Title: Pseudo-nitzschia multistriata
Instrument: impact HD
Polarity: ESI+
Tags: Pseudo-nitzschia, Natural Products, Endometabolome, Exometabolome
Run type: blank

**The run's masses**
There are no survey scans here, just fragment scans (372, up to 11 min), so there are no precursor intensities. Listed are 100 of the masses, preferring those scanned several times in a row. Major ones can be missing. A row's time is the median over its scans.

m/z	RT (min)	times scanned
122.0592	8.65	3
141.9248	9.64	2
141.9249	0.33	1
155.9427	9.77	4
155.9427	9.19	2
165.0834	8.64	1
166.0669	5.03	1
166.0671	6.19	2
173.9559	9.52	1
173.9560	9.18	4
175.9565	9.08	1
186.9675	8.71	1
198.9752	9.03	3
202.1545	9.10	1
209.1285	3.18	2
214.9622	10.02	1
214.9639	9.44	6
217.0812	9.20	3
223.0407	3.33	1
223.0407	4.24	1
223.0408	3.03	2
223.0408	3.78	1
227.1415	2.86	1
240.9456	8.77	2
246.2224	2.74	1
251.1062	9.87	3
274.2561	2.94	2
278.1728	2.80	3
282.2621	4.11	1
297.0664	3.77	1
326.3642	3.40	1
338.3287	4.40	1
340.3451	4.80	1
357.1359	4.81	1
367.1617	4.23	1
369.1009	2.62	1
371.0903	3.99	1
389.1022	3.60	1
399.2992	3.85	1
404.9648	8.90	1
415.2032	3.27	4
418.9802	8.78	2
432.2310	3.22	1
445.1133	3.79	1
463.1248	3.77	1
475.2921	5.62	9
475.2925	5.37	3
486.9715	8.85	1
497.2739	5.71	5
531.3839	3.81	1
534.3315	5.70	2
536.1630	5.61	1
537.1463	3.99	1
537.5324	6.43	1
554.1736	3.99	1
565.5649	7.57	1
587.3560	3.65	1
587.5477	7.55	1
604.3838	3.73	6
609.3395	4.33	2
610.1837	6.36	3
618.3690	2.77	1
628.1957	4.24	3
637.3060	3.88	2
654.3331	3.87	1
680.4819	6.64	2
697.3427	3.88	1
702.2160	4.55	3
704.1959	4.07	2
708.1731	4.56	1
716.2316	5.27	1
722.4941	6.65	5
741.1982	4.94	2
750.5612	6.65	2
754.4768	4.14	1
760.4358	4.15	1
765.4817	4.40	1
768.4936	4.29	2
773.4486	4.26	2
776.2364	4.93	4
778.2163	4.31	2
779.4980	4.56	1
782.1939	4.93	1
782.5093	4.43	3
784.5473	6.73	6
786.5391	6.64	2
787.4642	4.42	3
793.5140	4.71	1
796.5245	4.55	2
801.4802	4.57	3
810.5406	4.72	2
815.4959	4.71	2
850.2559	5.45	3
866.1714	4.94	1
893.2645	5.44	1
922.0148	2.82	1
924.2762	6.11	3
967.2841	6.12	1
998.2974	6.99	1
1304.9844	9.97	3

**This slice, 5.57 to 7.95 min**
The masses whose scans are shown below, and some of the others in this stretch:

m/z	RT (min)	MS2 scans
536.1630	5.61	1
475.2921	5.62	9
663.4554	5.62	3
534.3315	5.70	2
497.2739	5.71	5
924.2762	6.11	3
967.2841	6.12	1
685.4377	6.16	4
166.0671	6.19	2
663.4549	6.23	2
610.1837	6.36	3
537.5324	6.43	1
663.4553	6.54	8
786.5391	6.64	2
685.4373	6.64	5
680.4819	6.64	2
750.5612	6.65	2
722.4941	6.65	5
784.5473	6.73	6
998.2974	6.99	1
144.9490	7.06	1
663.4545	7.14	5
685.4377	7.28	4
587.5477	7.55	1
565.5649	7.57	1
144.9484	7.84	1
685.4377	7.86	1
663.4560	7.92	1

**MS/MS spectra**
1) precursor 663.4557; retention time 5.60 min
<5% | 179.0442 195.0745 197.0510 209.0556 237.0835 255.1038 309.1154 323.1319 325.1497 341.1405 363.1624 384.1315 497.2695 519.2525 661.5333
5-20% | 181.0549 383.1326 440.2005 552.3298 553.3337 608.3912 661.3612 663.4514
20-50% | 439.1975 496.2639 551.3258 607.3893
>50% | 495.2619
Ion formula C42H64O4P+; adduct and structure open. A better scan would help confirm this.

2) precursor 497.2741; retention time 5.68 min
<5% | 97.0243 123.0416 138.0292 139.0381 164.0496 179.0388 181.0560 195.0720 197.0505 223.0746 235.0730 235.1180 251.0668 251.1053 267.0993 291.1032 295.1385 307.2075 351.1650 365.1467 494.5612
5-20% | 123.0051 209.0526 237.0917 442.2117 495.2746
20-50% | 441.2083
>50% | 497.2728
No confident formula. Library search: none.

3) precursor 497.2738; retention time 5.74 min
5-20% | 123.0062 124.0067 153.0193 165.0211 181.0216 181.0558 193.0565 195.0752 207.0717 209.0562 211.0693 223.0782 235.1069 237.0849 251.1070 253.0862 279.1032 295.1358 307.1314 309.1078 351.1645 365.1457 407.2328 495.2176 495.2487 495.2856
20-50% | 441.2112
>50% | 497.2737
Neutral losses: C4H8 to 441.2112. No confident formula. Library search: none.

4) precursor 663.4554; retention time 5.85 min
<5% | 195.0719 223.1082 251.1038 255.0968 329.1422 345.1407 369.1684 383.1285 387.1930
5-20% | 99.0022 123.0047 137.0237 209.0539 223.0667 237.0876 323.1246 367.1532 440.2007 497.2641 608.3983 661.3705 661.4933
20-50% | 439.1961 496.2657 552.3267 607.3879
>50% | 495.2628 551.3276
Tentative composition C42H64O4P+. The call may need more than this one scan.

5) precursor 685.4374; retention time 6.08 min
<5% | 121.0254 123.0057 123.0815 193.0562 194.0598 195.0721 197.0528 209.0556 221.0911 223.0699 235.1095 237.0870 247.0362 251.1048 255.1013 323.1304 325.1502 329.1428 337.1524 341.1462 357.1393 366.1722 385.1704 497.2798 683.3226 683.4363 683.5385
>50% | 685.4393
Tentative composition C42H63NaO4P+. This ion alone may not settle the call.

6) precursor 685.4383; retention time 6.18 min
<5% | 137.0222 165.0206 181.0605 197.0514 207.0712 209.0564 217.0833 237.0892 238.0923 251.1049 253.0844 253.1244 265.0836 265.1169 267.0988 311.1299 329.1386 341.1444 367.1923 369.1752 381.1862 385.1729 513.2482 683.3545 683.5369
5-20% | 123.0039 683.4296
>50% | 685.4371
Ion formula C42H63NaO4P+; adduct and structure open. This ion alone may not settle the call.

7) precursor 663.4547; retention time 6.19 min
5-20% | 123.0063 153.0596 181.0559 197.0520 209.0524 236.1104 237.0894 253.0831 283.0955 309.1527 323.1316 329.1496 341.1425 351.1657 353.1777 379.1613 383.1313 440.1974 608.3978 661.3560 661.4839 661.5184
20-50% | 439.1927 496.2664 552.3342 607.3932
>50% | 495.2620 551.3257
Ion formula C42H64O4P+; adduct and structure open.

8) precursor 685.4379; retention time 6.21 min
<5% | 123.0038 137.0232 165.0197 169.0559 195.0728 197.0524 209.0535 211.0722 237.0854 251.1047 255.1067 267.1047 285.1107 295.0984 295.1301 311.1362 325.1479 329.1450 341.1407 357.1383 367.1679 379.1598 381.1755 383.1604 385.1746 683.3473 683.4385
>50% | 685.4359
Ion formula C42H63NaO4P+; adduct and structure open. This ion alone may not settle the call.

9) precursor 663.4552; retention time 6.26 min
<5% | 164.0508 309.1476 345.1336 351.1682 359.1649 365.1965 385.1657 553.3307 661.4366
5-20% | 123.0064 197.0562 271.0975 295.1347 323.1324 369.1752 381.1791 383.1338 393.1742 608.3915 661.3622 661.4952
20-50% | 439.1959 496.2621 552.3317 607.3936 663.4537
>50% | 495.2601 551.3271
Ion formula C42H64O4P+; adduct and structure open. A better scan would help confirm this. Some main peaks are unassigned, so the spectrum may be mixed.

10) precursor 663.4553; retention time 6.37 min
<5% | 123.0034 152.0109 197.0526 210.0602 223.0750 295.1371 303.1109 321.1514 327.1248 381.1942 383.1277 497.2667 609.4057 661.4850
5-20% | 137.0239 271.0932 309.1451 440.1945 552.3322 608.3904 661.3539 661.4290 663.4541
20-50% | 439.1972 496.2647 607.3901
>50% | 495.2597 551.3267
Ion formula C42H64O4P+; adduct and structure open. A better scan would help confirm this. Some main peaks are unassigned, so the spectrum may be mixed.

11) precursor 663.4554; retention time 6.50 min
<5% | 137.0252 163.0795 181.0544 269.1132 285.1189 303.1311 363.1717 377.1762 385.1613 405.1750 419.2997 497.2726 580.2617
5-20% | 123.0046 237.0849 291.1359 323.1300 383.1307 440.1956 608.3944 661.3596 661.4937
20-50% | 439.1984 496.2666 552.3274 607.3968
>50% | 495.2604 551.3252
Ion formula C42H64O4P+; adduct and structure open. A better scan would help confirm this. Some main peaks are unassigned, so the spectrum may be mixed.

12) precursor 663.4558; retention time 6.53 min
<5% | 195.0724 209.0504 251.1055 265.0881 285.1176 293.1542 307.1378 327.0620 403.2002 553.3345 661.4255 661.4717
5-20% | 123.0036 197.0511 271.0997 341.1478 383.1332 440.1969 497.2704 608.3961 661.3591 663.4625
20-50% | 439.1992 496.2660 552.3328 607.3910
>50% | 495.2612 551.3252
Ion formula C42H64O4P+; adduct and structure open. A better scan would help confirm this.

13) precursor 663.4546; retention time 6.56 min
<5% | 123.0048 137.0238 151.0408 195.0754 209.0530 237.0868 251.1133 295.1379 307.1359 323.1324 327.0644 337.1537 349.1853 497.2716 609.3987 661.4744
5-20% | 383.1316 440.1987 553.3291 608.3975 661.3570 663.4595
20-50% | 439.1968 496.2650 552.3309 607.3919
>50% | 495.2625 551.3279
Ion formula C42H64O4P+; adduct and structure open. A better scan would help confirm this.

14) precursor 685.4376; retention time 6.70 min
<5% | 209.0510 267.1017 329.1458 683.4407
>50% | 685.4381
Tentative composition C42H63NaO4P+. This ion alone may not settle the call.

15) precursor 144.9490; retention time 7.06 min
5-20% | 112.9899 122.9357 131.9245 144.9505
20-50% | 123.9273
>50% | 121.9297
Likely inorganic or metal-containing ion.

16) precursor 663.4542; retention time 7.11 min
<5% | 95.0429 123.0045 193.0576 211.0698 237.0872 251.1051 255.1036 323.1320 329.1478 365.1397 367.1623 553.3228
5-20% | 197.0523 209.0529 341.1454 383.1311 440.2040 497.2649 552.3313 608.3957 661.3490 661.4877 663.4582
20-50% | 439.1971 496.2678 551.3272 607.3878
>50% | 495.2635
Ion formula C42H64O4P+; adduct and structure open. A better scan would help confirm this.

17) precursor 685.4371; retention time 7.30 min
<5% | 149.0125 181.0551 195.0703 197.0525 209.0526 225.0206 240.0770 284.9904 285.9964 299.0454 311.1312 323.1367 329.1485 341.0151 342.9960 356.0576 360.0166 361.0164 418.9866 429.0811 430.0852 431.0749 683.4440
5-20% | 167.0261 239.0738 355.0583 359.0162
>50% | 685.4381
Ion formula C42H63NaO4P+; adduct and structure open. This ion alone may not settle the call.

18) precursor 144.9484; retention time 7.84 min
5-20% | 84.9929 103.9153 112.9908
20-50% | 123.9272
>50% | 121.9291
Likely inorganic or metal-containing ion.

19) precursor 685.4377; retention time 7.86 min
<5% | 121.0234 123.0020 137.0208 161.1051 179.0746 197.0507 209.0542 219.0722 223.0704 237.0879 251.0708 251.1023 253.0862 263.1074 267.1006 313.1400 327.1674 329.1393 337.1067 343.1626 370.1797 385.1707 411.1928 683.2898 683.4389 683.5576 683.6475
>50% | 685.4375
Ion formula C42H63NaO4P+; adduct and structure open. This ion alone may not settle the call.

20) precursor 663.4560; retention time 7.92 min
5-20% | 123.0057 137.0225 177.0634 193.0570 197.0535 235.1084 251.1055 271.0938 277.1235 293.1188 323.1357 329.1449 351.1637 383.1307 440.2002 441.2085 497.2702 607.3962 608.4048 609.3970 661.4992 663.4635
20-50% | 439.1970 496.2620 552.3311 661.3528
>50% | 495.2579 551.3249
Ion formula C42H64O4P+; adduct and structure open. A better scan would help confirm this. Some main peaks are unassigned, so the spectrum may be mixed.

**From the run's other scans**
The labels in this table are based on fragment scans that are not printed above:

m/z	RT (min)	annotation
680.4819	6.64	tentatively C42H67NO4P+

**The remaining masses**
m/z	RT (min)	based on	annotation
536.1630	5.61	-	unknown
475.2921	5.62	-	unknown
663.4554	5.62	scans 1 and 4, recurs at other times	probably C42H64O4P+ (perhaps background, or a peak's tail)
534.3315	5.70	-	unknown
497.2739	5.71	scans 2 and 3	unknown
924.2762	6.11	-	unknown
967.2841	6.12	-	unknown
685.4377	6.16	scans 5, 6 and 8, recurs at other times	tentatively C42H63NaO4P+ (perhaps background, or a peak's tail)
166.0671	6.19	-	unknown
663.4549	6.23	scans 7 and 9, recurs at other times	probably C42H64O4P+ (perhaps background, or a peak's tail)
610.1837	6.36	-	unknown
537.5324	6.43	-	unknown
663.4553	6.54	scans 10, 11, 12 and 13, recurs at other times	probably C42H64O4P+ (the spectrum may be mixed) (perhaps background, or a peak's tail)
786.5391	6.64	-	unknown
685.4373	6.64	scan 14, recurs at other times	tentatively C42H63NaO4P+ (perhaps background, or a peak's tail)
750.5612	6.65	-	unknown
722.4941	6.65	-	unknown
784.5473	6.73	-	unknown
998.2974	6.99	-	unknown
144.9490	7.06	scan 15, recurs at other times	probably an inorganic or metal-containing ion (perhaps background, or a peak's tail)
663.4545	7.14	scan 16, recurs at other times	probably C42H64O4P+ (perhaps background, or a peak's tail)
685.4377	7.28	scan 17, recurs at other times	probably C42H63NaO4P+ (perhaps background, or a peak's tail)
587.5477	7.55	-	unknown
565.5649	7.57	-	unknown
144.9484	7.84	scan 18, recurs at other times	probably an inorganic or metal-containing ion (perhaps background, or a peak's tail)
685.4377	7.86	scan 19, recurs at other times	probably C42H63NaO4P+ (perhaps background, or a peak's tail)
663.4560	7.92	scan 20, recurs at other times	probably C42H64O4P+ (the spectrum may be mixed) (perhaps background, or a peak's tail)